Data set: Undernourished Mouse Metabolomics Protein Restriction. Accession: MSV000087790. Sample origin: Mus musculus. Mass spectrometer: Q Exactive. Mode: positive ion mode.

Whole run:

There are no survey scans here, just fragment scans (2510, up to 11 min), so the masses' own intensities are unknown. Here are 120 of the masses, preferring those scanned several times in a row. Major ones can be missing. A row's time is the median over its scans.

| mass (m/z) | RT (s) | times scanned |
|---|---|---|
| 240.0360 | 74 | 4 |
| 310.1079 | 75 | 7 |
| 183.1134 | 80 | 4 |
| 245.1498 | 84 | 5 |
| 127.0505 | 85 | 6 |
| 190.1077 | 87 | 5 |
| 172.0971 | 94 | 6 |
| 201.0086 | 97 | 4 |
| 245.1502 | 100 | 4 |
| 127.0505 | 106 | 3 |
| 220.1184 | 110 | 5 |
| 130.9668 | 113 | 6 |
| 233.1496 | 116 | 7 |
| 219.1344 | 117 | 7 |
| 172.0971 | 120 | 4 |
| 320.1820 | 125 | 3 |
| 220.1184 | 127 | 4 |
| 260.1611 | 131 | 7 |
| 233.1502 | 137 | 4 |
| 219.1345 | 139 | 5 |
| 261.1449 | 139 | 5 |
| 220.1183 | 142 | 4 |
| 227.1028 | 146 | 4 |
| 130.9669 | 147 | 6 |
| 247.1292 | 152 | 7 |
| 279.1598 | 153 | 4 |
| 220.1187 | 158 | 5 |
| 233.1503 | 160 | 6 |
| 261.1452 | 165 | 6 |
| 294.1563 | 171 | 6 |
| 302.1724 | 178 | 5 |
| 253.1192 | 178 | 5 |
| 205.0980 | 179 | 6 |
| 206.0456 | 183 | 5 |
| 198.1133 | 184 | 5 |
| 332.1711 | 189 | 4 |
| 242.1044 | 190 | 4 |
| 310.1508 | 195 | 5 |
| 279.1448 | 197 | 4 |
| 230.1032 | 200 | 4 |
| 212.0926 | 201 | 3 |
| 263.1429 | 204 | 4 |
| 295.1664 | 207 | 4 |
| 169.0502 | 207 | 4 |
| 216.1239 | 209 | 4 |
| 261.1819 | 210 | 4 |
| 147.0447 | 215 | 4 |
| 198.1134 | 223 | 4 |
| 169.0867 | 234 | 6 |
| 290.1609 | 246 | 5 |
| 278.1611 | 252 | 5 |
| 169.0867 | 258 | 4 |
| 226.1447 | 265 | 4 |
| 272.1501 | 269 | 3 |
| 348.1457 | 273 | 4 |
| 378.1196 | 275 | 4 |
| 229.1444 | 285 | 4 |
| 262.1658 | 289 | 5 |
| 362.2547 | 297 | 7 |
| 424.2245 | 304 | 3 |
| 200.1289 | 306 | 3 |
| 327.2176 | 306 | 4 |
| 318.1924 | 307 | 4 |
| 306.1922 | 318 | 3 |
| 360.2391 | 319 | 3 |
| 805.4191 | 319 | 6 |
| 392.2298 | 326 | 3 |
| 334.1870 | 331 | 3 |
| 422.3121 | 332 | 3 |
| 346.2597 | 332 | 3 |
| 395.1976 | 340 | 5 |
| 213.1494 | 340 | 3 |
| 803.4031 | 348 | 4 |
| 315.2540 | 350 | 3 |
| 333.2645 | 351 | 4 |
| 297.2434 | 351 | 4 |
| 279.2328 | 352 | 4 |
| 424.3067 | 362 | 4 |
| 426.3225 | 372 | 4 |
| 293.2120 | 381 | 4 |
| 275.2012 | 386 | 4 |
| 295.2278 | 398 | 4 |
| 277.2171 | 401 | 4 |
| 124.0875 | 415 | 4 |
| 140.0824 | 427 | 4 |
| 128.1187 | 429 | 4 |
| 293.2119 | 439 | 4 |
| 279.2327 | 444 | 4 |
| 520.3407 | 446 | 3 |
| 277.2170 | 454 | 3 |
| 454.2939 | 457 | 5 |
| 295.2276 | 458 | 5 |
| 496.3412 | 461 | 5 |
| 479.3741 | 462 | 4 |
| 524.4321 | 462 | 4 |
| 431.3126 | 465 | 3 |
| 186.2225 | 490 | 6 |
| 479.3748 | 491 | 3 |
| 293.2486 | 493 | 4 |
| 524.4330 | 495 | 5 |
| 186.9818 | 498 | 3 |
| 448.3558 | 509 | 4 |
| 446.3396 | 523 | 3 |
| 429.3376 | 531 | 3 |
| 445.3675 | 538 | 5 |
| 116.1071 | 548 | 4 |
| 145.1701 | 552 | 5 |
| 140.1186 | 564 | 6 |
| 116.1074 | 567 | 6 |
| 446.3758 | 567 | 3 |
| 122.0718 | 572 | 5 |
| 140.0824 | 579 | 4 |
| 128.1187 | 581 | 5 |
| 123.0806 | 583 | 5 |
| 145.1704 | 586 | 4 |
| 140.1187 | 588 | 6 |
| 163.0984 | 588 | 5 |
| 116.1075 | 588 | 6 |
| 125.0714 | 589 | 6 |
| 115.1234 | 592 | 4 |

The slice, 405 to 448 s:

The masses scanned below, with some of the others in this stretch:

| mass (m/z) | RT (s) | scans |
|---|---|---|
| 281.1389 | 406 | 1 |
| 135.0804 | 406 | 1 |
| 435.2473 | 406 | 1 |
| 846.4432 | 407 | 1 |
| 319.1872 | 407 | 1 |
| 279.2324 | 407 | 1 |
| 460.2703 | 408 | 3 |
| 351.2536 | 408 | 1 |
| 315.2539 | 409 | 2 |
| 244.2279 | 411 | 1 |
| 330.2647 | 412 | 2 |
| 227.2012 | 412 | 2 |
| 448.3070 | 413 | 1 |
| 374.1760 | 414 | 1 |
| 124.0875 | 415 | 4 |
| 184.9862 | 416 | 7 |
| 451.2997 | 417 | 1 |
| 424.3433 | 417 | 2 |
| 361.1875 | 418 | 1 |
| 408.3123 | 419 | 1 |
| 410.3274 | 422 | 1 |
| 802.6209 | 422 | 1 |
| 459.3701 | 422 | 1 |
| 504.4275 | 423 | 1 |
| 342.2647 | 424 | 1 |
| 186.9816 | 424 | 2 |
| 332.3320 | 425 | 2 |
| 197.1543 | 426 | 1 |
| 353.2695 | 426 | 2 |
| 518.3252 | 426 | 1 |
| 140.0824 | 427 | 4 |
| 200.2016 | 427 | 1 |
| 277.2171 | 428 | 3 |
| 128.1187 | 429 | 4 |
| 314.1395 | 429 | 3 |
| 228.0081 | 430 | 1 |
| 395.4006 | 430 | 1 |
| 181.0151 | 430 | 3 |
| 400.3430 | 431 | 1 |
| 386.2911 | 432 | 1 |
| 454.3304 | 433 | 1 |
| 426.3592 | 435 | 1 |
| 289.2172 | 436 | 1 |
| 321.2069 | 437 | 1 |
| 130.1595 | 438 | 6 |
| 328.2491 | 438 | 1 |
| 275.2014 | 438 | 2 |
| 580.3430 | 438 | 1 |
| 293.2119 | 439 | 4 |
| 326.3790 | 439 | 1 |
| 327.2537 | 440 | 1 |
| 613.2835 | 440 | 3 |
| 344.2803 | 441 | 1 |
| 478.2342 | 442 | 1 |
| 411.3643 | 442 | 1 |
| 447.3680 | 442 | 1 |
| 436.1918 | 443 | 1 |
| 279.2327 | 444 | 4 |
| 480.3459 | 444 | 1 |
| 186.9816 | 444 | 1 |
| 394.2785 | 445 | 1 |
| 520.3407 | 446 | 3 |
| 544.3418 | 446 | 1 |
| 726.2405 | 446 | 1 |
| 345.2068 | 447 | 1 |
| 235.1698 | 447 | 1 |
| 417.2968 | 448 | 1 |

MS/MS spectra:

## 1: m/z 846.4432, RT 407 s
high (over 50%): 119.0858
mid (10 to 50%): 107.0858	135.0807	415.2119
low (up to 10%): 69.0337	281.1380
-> Fragments with one fitting formula: 135.0807 C9H11O+, 119.0858 C9H11+, 107.0858 C8H11+, 69.0337 C4H5O+. Formula: undetermined. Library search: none.

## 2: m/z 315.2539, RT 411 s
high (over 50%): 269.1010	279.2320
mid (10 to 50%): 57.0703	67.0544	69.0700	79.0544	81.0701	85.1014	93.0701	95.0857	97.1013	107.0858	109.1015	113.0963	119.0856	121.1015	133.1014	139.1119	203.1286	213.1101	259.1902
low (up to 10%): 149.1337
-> C18H35O4+; most likely C18H34O4 as [M+H]+. No structure assigned. Confidence 0.87.
Peaks:
  m/z 279.2320 C18H31O2+ (2 H2O lost)
  m/z 259.1902 C14H27O4+ (C4H8 lost)
  m/z 203.1286 C10H19O4+
  m/z 149.1337 C11H17+
  m/z 139.1119 C9H15O+
  m/z 133.1014 C10H13+
  m/z 121.1015 C9H13+
  m/z 119.0856 C9H11+
  m/z 113.0963 C7H13O+
  m/z 109.1015 C8H13+
  m/z 107.0858 C8H11+
  m/z 97.1013 C7H13+
  m/z 95.0857 C7H11+
  m/z 93.0701 C7H9+
  m/z 85.1014 C6H13+
  m/z 81.0701 C6H9+
  m/z 79.0544 C6H7+
  m/z 69.0700 C5H9+
  m/z 67.0544 C5H7+
  m/z 57.0703 C4H9+

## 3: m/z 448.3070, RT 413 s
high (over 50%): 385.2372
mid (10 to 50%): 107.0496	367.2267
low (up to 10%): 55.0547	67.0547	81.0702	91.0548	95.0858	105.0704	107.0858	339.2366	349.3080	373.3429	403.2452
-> C26H42NO5+; most likely C26H38O5 as [M+NH4]+. No structure assigned. Confidence 0.75. Likely class: Steroids and steroid derivatives.
Structure candidates for C26H38O5 [M+NH4]+, most likely first:
  CCOC(=O)CCC(C)C1CCC2C3C(=O)CC4CC(=O)CCC4(C)C3CC(=O)C12C 0.26
  CCOC(=O)CCC(C)C1CCC2C3CC(=O)C4CC(=O)CCC4(C)C3CC(=O)C12C (in silico) 0.04
  none of these 0.70
Peaks:
  m/z 385.2372 C24H33O4+
  m/z 367.2267 C24H31O3+
  m/z 107.0858 C8H11+
  m/z 107.0496 C7H7O+
  m/z 105.0704 C8H9+
  m/z 95.0858 C7H11+
  m/z 91.0548 C7H7+
  m/z 81.0702 C6H9+
  m/z 67.0547 C5H7+
  m/z 55.0547 C4H7+

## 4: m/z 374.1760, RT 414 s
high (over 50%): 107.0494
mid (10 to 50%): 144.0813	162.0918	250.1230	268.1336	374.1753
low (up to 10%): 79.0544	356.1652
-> Best ion formula, uncertain: C24H24NO3+. Confidence 0.64.
Peaks:
  m/z 374.1753 C24H24NO3+ (precursor)
  m/z 356.1652 C24H22NO2+ (H2O lost)
  m/z 268.1336 C17H18NO2+
  m/z 250.1230 C17H16NO+
  m/z 162.0918 C10H12NO+
  m/z 144.0813 C10H10N+
  m/z 107.0494 C7H7O+
  m/z 79.0544 C6H7+

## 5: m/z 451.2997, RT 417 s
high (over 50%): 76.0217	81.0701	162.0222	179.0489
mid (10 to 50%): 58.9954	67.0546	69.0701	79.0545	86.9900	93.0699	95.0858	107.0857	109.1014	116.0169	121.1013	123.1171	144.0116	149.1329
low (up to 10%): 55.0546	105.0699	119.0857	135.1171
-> Best ion formula, uncertain: C25H43N2O3S+. Confidence 0.79. Likely class: Carboxylic acids and derivatives.
Peaks:
  m/z 162.0222 C5H8NO3S+
  m/z 149.1329 C11H17+
  m/z 144.0116 C5H6NO2S+
  m/z 135.1171 C10H15+
  m/z 123.1171 C9H15+
  m/z 121.1013 C9H13+
  m/z 119.0857 C9H11+
  m/z 116.0169 C4H6NOS+
  m/z 109.1014 C8H13+
  m/z 107.0857 C8H11+
  m/z 105.0699 C8H9+
  m/z 95.0858 C7H11+
  m/z 93.0699 C7H9+
  m/z 86.9900 C3H3OS+
  m/z 81.0701 C6H9+
  m/z 79.0545 C6H7+
  m/z 76.0217 C2H6NS+
  m/z 69.0701 C5H9+
  m/z 67.0546 C5H7+
  m/z 58.9954 C2H3S+
  m/z 55.0546 C4H7+

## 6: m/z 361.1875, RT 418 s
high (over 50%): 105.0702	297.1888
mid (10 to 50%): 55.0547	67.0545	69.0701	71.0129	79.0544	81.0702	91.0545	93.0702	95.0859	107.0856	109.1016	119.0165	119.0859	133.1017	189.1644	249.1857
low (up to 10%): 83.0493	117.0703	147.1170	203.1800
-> Fragments with one fitting formula: 147.1170 C11H15+, 133.1017 C10H13+, 119.0859 C9H11+, 117.0703 C9H9+, 109.1016 C8H13+, 107.0856 C8H11+, 105.0702 C8H9+, 95.0859 C7H11+, 93.0702 C7H9+, 91.0545 C7H7+, 83.0493 C5H7O+, 81.0702 C6H9+, 79.0544 C6H7+, 71.0129 C3H3O2+, 69.0701 C5H9+, 67.0545 C5H7+, 55.0547 C4H7+. Possible markers: 91.0545 (benzyl or tropylium). Ranked ion formulas (unconfirmed): C18H33O3S2+ 0.39. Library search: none.

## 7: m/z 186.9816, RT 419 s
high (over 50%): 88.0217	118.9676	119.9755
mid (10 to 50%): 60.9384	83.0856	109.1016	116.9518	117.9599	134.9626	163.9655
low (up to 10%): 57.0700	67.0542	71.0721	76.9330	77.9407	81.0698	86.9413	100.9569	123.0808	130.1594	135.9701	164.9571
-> Reads as inorganic or metal-containing ion. Confidence 0.80.

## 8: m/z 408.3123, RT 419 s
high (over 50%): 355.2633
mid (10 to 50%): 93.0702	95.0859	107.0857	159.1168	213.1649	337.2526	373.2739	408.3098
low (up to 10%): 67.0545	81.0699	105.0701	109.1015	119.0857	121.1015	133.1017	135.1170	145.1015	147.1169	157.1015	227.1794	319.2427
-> [M+NH4]+ of C24H38O4; a weak lead is 7alpha-hydroxy-3-oxo-5beta-cholan-24-oate, CC(CCC(=O)O)C1CCC2C3C(O)CC4CC(=O)CCC4(C)C3CCC12C or something close to it. Confidence 0.67.
Peaks:
  m/z 408.3098 C24H42NO4+ (precursor)
  m/z 373.2739 C24H37O3+ (H2O + NH3 lost)
  m/z 355.2633 C24H35O2+ (2 H2O + NH3 lost)
  m/z 337.2526 C24H33O+
  m/z 319.2427 C24H31+
  m/z 213.1649 C16H21+
  m/z 159.1168 C12H15+
  m/z 157.1015 C12H13+
  m/z 147.1169 C11H15+
  m/z 145.1015 C11H13+
  m/z 135.1170 C10H15+
  m/z 133.1017 C10H13+
  m/z 121.1015 C9H13+
  m/z 119.0857 C9H11+
  m/z 109.1015 C8H13+
  m/z 107.0857 C8H11+
  m/z 105.0701 C8H9+
  m/z 95.0859 C7H11+
  m/z 93.0702 C7H9+
  m/z 81.0699 C6H9+
  m/z 67.0545 C5H7+

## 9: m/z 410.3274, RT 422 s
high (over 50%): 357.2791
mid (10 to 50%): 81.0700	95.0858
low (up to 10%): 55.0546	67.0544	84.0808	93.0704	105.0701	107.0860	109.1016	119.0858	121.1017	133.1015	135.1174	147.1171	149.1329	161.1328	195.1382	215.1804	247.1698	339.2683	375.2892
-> C24H40O4, [M+NH4]+: ChenoDeoxyCholic acid or an isomer (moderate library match). C1CC(C(C)CCC(=O)O)C2(C)CCC3C(C(O)CC4CC(O)CCC43C)C12 The spectrum does not separate it from Deoxycholic acid (CC(CCC(=O)O)C1CCC2C3CCC4CC(O)CCC4(C)C3CC(O)C12C).
Peaks:
  m/z 375.2892 C24H39O3+ (H2O + NH3 lost)
  m/z 357.2791 C24H37O2+ (2 H2O + NH3 lost)
  m/z 339.2683 C24H35O+
  m/z 215.1804 C16H23+
  m/z 195.1382 C12H19O2+
  m/z 161.1328 C12H17+
  m/z 149.1329 C11H17+
  m/z 147.1171 C11H15+
  m/z 135.1174 C10H15+
  m/z 133.1015 C10H13+
  m/z 121.1017 C9H13+
  m/z 119.0858 C9H11+
  m/z 109.1016 C8H13+
  m/z 107.0860 C8H11+
  m/z 105.0701 C8H9+
  m/z 95.0858 C7H11+
  m/z 93.0704 C7H9+
  m/z 81.0700 C6H9+
  m/z 67.0544 C5H7+

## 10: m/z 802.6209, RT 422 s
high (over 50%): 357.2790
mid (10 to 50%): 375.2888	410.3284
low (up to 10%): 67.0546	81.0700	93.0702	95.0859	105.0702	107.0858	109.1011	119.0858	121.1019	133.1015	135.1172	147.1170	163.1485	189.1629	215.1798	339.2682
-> Comes out with scan 9, and the two masses fit one molecule, C24H40O4, as [M+NH4]+ there and [2M+NH4]+ here. So this ion is probably C48H84NO8+.
Peaks:
  m/z 410.3284 C24H44NO4+
  m/z 375.2888 C24H39O3+
  m/z 357.2790 C24H37O2+
  m/z 339.2682 C24H35O+
  m/z 215.1798 C16H23+
  m/z 163.1485 C12H19+
  m/z 147.1170 C11H15+
  m/z 135.1172 C10H15+
  m/z 133.1015 C10H13+
  m/z 121.1019 C9H13+
  m/z 119.0858 C9H11+
  m/z 109.1011 C8H13+
  m/z 107.0858 C8H11+
  m/z 105.0702 C8H9+
  m/z 95.0859 C7H11+
  m/z 93.0702 C7H9+
  m/z 81.0700 C6H9+
  m/z 67.0546 C5H7+

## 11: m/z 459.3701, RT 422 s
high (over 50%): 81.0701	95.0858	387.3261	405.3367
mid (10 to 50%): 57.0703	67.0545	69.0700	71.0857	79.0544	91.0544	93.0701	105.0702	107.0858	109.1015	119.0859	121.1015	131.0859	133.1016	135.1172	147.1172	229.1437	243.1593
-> Tentatively the lipid FA 26:1;O4 (C26H50O6, [M+H]+). Confidence 0.56.
Peaks:
  m/z 405.3367 C26H45O3+ (3 H2O lost)
  m/z 387.3261 C26H43O2+
  m/z 243.1593 C13H23O4+
  m/z 229.1437 C12H21O4+
  m/z 147.1172 C11H15+
  m/z 135.1172 C10H15+
  m/z 133.1016 C10H13+
  m/z 131.0859 C10H11+
  m/z 121.1015 C9H13+
  m/z 119.0859 C9H11+
  m/z 109.1015 C8H13+
  m/z 107.0858 C8H11+
  m/z 105.0702 C8H9+
  m/z 95.0858 C7H11+
  m/z 93.0701 C7H9+
  m/z 91.0544 C7H7+
  m/z 81.0701 C6H9+
  m/z 79.0544 C6H7+
  m/z 71.0857 C5H11+
  m/z 69.0700 C5H9+
  m/z 67.0545 C5H7+
  m/z 57.0703 C4H9+

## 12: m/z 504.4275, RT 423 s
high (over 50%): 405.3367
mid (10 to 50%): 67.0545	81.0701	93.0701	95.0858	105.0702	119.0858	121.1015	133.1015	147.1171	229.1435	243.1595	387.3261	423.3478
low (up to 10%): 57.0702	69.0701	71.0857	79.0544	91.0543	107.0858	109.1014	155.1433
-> Ranked ion formulas (unconfirmed): C28H58NO6+ 0.86. The first would be C28H54O6 as [M+NH4]+. If C28H58NO6+: fragments: 423.3478 C26H47O4+, 405.3367 C26H45O3+, 387.3261 C26H43O2+, 243.1595 C13H23O4+, 229.1435 C12H21O4+, 155.1433 C10H19O+, 147.1171 C11H15+, 133.1015 C10H13+, 121.1015 C9H13+, 119.0858 C9H11+, 109.1014 C8H13+, 107.0858 C8H11+, 105.0702 C8H9+, 95.0858 C7H11+, 93.0701 C7H9+, 91.0543 C7H7+, 81.0701 C6H9+, 79.0544 C6H7+, 71.0857 C5H11+, 69.0701 C5H9+, 67.0545 C5H7+, 57.0702 C4H9+. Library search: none.

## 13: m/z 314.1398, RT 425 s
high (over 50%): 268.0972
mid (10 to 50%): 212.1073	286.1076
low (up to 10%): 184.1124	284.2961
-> [M+H]+ of C18H19NO4; best candidate, uncertain: Coumarin 314, CCOC(=O)c1cc2cc3c4c(c2oc1=O)CCCN4CCC3. Confidence 0.52.
Structure candidates for C18H19NO4 [M+H]+, most likely first:
  Coumarin 314, CCOC(=O)c1cc2cc3c4c(c2oc1=O)CCCN4CCC3 0.52
  none of these 0.48
Peaks:
  m/z 286.1076 C16H16NO4+ (C2H4 lost)
  m/z 268.0972 C16H14NO3+ (C2H6O lost)
  m/z 212.1073 C14H14NO+
  m/z 184.1124 C13H14N+

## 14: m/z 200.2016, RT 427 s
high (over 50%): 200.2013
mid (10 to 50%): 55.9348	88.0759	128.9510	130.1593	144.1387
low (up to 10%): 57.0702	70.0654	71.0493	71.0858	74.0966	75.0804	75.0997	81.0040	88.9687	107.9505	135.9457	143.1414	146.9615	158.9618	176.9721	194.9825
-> [M+H]+ of C12H25NO; best candidate, uncertain: N,N-dibutylbutanamide, CCCCN(CCCC)C(=O)CCC. Confidence 0.63.
Structure candidates for C12H25NO [M+H]+, most likely first:
  N,N-dibutylbutanamide, CCCCN(CCCC)C(=O)CCC 0.63
  none of these 0.37
Peaks:
  m/z 200.2013 C12H26NO+ (precursor)
  m/z 144.1387 C8H18NO+ (C4H8 lost)
  m/z 130.1593 C8H20N+ (C4H6O lost)
  m/z 88.0759 C4H10NO+
  m/z 75.0804 C4H11O+
  m/z 74.0966 C4H12N+
  m/z 71.0858 C5H11+
  m/z 71.0493 C4H7O+
  m/z 70.0654 C4H8N+
  m/z 57.0702 C4H9+

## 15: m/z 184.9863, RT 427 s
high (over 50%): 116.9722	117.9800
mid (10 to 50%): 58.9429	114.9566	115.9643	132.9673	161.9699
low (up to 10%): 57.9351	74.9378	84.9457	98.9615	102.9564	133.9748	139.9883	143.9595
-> Reads as inorganic or metal-containing ion. Confidence 0.80.

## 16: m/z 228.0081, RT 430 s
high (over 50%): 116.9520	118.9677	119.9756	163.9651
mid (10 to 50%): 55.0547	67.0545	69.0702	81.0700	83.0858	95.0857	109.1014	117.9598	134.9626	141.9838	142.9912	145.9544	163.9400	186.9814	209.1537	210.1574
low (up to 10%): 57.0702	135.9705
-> Reads as inorganic or metal-containing ion. Confidence 0.80.

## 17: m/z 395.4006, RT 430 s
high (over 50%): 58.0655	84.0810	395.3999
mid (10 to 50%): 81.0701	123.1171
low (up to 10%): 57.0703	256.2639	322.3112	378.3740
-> [M+H]+ of C25H50N2O; probably N-(2,2,6,6-tetramethylpiperidin-4-yl)hexadecanamide, CCCCCCCCCCCCCCCC(=O)NC1CC(C)(C)NC(C)(C)C1 or a near isomer. Confidence 0.71. Likely class: Fatty Acyls.
Peaks:
  m/z 395.3999 C25H51N2O+ (precursor)
  m/z 378.3740 C25H48NO+ (NH3 lost)
  m/z 322.3112 C21H40NO+ (C4H11N lost)
  m/z 256.2639 C16H34NO+
  m/z 123.1171 C9H15+
  m/z 84.0810 C5H10N+
  m/z 81.0701 C6H9+
  m/z 58.0655 C3H8N+
  m/z 57.0703 C4H9+

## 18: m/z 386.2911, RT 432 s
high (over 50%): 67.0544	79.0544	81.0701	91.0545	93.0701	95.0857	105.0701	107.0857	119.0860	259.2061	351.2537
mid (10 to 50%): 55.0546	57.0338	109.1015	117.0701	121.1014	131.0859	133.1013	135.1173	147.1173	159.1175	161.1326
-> Tentatively the lipid MG 18:3;O (C21H36O5, [M+NH4]+). Confidence 0.56.
Peaks:
  m/z 351.2537 C21H35O4+ (H2O + NH3 lost)
  m/z 259.2061 C18H27O+
  m/z 161.1326 C12H17+
  m/z 159.1175 C12H15+
  m/z 147.1173 C11H15+
  m/z 135.1173 C10H15+
  m/z 133.1013 C10H13+
  m/z 131.0859 C10H11+
  m/z 121.1014 C9H13+
  m/z 119.0860 C9H11+
  m/z 117.0701 C9H9+
  m/z 109.1015 C8H13+
  m/z 107.0857 C8H11+
  m/z 105.0701 C8H9+
  m/z 95.0857 C7H11+
  m/z 93.0701 C7H9+
  m/z 91.0545 C7H7+
  m/z 81.0701 C6H9+
  m/z 79.0544 C6H7+
  m/z 67.0544 C5H7+
  m/z 57.0338 C3H5O+
  m/z 55.0546 C4H7+

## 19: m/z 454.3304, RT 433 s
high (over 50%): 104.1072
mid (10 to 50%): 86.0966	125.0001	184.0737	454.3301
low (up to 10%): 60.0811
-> Likely the lipid LPC O-14:0 (C22H48NO6P, [M+H]+). Confidence 0.81.
Peaks:
  m/z 454.3301 C22H49NO6P+ (precursor)
  m/z 184.0737 C5H15NO4P+
  m/z 125.0001 C2H6O4P+
  m/z 104.1072 C5H14NO+
  m/z 86.0966 C5H12N+
  m/z 60.0811 C3H10N+

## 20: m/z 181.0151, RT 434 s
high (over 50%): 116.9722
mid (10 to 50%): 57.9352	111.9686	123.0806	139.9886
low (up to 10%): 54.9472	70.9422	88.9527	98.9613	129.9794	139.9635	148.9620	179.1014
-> Reads as inorganic or metal-containing ion. Confidence 0.80.

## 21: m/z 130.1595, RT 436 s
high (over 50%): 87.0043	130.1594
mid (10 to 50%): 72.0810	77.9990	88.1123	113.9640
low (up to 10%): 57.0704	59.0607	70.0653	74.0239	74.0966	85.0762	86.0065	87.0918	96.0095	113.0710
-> The ion is C8H20N+.

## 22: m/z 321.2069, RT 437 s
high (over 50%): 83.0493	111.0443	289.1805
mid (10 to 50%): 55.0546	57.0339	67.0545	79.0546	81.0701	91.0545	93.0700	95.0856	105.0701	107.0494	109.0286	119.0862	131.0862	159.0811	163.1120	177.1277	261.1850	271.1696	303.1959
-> Tentatively the lipid FA 18:5;O2 methyl ester (C19H28O4, [M+H]+). Confidence 0.55.
Peaks:
  m/z 303.1959 C19H27O3+ (H2O lost)
  m/z 289.1805 C18H25O3+ (CH4O lost)
  m/z 271.1696 C18H23O2+
  m/z 261.1850 C17H25O2+ (C2H4O2 lost)
  m/z 177.1277 C12H17O+
  m/z 163.1120 C11H15O+
  m/z 159.0811 C11H11O+
  m/z 131.0862 C10H11+
  m/z 119.0862 C9H11+
  m/z 111.0443 C6H7O2+
  m/z 109.0286 C6H5O2+
  m/z 107.0494 C7H7O+
  m/z 105.0701 C8H9+
  m/z 95.0856 C7H11+
  m/z 93.0700 C7H9+
  m/z 91.0545 C7H7+
  m/z 83.0493 C5H7O+
  m/z 81.0701 C6H9+
  m/z 79.0546 C6H7+
  m/z 67.0545 C5H7+
  m/z 57.0339 C3H5O+
  m/z 55.0546 C4H7+

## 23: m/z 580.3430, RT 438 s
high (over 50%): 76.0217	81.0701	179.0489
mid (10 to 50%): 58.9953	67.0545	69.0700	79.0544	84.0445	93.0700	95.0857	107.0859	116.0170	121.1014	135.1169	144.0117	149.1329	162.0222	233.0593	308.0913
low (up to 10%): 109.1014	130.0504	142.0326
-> Best ion formula, uncertain: C30H50N3O6S+. Confidence 0.89.
Peaks:
  m/z 162.0222 C5H8NO3S+
  m/z 149.1329 C11H17+
  m/z 144.0117 C5H6NO2S+
  m/z 142.0326 C6H8NOS+
  m/z 135.1169 C10H15+
  m/z 130.0504 C5H8NO3+
  m/z 121.1014 C9H13+
  m/z 116.0170 C4H6NOS+
  m/z 109.1014 C8H13+
  m/z 107.0859 C8H11+
  m/z 95.0857 C7H11+
  m/z 93.0700 C7H9+
  m/z 84.0445 C4H6NO+
  m/z 81.0701 C6H9+
  m/z 79.0544 C6H7+
  m/z 76.0217 C2H6NS+
  m/z 69.0700 C5H9+
  m/z 67.0545 C5H7+
  m/z 58.9953 C2H3S+

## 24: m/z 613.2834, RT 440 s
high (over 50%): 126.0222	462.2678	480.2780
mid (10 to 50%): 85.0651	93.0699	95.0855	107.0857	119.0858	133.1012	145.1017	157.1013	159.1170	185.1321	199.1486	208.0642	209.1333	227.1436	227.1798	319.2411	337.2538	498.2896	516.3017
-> The ion is C26H49N2O10S2+. Confidence 0.97. Likely class: Steroids and steroid derivatives.
Peaks:
  m/z 516.3017 C26H46NO7S+ (H3NO3S lost)
  m/z 319.2411 C16H35N2O2S+
  m/z 227.1798 C17H23+
  m/z 227.1436 C16H19O+
  m/z 209.1333 C16H17+
  m/z 208.0642 C7H14NO4S+
  m/z 199.1486 C15H19+
  m/z 185.1321 C14H17+
  m/z 159.1170 C12H15+
  m/z 157.1013 C12H13+
  m/z 145.1017 C11H13+
  m/z 133.1012 C10H13+
  m/z 126.0222 C2H8NO3S+
  m/z 119.0858 C9H11+
  m/z 107.0857 C8H11+
  m/z 95.0855 C7H11+
  m/z 93.0699 C7H9+
  m/z 85.0651 C5H9O+

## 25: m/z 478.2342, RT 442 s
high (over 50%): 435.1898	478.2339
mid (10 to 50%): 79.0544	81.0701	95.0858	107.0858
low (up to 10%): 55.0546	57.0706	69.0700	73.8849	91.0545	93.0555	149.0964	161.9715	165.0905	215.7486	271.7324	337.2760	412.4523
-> Fragments with one fitting formula: 149.0964 C10H13O+, 107.0858 C8H11+, 95.0858 C7H11+, 93.0555 C3H9O3+, 91.0545 C7H7+, 81.0701 C6H9+, 79.0544 C6H7+, 69.0700 C5H9+, 57.0706 C4H9+, 55.0546 C4H7+. Ranked ion formulas (unconfirmed): C23H38NNaO6P+ 0.13; C18H42NO9P2+ 0.12. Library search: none.

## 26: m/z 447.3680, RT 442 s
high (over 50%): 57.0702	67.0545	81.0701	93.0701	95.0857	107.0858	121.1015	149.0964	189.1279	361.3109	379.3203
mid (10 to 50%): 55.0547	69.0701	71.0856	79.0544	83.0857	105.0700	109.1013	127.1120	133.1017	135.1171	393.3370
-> Best ion formula, uncertain: C25H51O6+. Confidence 0.56.
Peaks:
  m/z 393.3370 C25H45O3+ (3 H2O lost)
  m/z 379.3203 C24H43O3+
  m/z 361.3109 C24H41O2+
  m/z 189.1279 C13H17O+
  m/z 149.0964 C10H13O+
  m/z 135.1171 C10H15+
  m/z 133.1017 C10H13+
  m/z 127.1120 C8H15O+
  m/z 121.1015 C9H13+
  m/z 109.1013 C8H13+
  m/z 107.0858 C8H11+
  m/z 105.0700 C8H9+
  m/z 95.0857 C7H11+
  m/z 93.0701 C7H9+
  m/z 83.0857 C6H11+
  m/z 81.0701 C6H9+
  m/z 79.0544 C6H7+
  m/z 71.0856 C5H11+
  m/z 69.0701 C5H9+
  m/z 67.0545 C5H7+
  m/z 57.0702 C4H9+
  m/z 55.0547 C4H7+

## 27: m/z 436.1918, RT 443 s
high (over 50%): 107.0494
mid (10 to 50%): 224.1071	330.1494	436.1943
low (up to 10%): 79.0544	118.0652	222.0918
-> Best ion formula, uncertain: C29H26NO3+. Confidence 0.70. Likely class: Indoles and derivatives.
Structure candidates for C29H25NO3 [M+H]+, most likely first:
  Oc1ccccc1Cc1c(Cc2ccccc2O)n(Cc2ccccc2O)c2ccccc12 0.46
  none of these 0.54
Peaks:
  m/z 436.1943 C29H26NO3+ (precursor)
  m/z 330.1494 C22H20NO2+
  m/z 224.1071 C15H14NO+
  m/z 222.0918 C15H12NO+
  m/z 118.0652 C8H8N+
  m/z 107.0494 C7H7O+
  m/z 79.0544 C6H7+

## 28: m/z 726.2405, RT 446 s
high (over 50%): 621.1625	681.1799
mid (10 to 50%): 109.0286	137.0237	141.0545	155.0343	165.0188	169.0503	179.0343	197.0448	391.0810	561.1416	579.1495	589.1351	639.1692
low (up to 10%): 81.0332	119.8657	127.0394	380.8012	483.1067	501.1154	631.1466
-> Best ion formula, uncertain: C36H40NO15+. Confidence 0.67.
Peaks:
  m/z 681.1799 C34H33O15+ (C2H7N lost)
  m/z 631.1466 C33H27O13+
  m/z 621.1625 C32H29O13+
  m/z 579.1495 C30H27O12+
  m/z 561.1416 C30H25O11+
  m/z 391.0810 C22H15O7+
  m/z 197.0448 C9H9O5+
  m/z 179.0343 C9H7O4+
  m/z 169.0503 C8H9O4+
  m/z 165.0188 C8H5O4+
  m/z 155.0343 C7H7O4+
  m/z 141.0545 C7H9O3+
  m/z 137.0237 C7H5O3+
  m/z 127.0394 C6H7O3+
  m/z 109.0286 C6H5O2+
  m/z 81.0332 C5H5O+

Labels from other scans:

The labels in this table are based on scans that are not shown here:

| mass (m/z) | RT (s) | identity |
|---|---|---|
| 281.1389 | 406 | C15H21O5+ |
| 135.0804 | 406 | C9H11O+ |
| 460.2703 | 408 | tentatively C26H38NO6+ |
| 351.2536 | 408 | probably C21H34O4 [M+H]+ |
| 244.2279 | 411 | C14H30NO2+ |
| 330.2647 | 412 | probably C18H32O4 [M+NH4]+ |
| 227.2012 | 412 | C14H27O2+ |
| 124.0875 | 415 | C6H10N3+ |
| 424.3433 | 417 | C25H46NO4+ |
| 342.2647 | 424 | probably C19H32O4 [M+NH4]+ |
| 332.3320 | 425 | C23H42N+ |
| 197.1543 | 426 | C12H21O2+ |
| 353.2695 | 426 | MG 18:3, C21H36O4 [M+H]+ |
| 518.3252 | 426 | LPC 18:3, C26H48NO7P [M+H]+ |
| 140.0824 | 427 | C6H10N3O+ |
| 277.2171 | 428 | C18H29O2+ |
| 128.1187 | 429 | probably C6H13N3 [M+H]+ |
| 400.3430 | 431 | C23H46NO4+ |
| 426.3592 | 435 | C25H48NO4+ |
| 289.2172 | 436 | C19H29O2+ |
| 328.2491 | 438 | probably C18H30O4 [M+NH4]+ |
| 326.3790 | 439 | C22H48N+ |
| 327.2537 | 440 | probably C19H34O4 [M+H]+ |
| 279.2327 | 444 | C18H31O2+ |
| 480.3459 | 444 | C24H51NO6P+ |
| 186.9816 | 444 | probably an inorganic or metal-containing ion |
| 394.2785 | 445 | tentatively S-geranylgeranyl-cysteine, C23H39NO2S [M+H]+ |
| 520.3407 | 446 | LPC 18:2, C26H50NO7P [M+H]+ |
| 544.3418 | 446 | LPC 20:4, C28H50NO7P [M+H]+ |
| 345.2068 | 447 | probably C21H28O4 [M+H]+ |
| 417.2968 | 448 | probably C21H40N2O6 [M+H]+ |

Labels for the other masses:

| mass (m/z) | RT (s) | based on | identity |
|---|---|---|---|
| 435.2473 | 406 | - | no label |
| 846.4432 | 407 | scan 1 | no label |
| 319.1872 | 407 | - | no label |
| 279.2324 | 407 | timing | probably [M+H-2H2O]+ of the molecule that gives 315.2539 (C18H34O4) |
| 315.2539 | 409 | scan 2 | probably C18H34O4 [M+H]+ |
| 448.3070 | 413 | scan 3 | probably C26H38O5 [M+NH4]+ |
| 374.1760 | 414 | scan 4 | tentatively C24H24NO3+ |
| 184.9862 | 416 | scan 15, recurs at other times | probably an inorganic or metal-containing ion (perhaps background, or a peak's tail) |
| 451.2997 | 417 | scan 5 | tentatively C25H43N2O3S+ |
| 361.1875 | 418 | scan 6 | no label |
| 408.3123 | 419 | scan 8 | tentatively 7alpha-hydroxy-3-oxo-5beta-cholan-24-oate or an isomer, C24H38O4 [M+NH4]+ |
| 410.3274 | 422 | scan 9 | tentatively ChenoDeoxyCholic acid or an isomer, C24H40O4 [M+NH4]+ |
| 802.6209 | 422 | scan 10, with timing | probably [2M+NH4]+ of the molecule that gives 410.3274 (tentatively ChenoDeoxyCholic acid or an isomer) |
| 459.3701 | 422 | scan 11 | tentatively FA 26:1;O4, C26H50O6 [M+H]+ |
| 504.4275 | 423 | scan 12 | no label |
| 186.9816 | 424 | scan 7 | probably an inorganic or metal-containing ion |
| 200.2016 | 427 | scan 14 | tentatively N,N-dibutylbutanamide, C12H25NO [M+H]+, usually a lab contaminant |
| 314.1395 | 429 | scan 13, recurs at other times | tentatively Coumarin 314, C18H19NO4 [M+H]+, usually a lab contaminant (perhaps background, or a peak's tail) |
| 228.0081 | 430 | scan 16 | probably an inorganic or metal-containing ion |
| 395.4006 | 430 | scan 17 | likely N-(2,2,6,6-tetramethylpiperidin-4-yl)hexadecanamide or an isomer, C25H50N2O [M+H]+, usually a lab contaminant |
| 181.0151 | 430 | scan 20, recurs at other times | probably an inorganic or metal-containing ion (perhaps background, or a peak's tail) |
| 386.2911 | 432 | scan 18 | tentatively MG 18:3;O, C21H36O5 [M+NH4]+ |
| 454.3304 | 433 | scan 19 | likely LPC O-14:0, C22H48NO6P [M+H]+ |
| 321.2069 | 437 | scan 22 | tentatively FA 18:5;O2 methyl ester, C19H28O4 [M+H]+ |
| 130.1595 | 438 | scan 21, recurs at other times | probably C8H20N+ (perhaps background, or a peak's tail) |
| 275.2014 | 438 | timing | probably [M+H-2H2O]+ of the molecule that gives 328.2491 (C18H30O4) |
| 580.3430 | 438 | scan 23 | tentatively C30H50N3O6S+ |
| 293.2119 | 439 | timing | probably [M+H-H2O]+ of the molecule that gives 328.2491 (C18H30O4) |
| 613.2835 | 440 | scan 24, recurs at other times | C26H49N2O10S2+ (perhaps background, or a peak's tail) |
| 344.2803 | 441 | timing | probably [M+NH4]+ of the molecule that gives 327.2537 (C19H34O4) |
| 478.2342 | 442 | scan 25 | no label |
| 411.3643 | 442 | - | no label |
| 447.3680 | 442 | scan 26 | tentatively C25H51O6+ |
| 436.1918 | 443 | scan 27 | tentatively C29H26NO3+ |
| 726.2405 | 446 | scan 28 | tentatively C36H40NO15+ |
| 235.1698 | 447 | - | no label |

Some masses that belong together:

- At 409 s, 2 masses probably come from one molecule, C18H34O4: 315.2539 [M+H]+ and 279.2324 [M+H-2H2O]+.
- At 422 s, 2 masses probably come from one molecule, tentatively ChenoDeoxyCholic acid or an isomer (C24H40O4): 410.3274 [M+NH4]+ and 802.6209 [2M+NH4]+.
- At 438 s, 3 masses probably come from one molecule, C18H30O4: 328.2491 [M+NH4]+, 293.2119 [M+H-H2O]+ and 275.2014 [M+H-2H2O]+.
- At 440 s, 2 masses probably come from one molecule, C19H34O4: 327.2537 [M+H]+ and 344.2803 [M+NH4]+.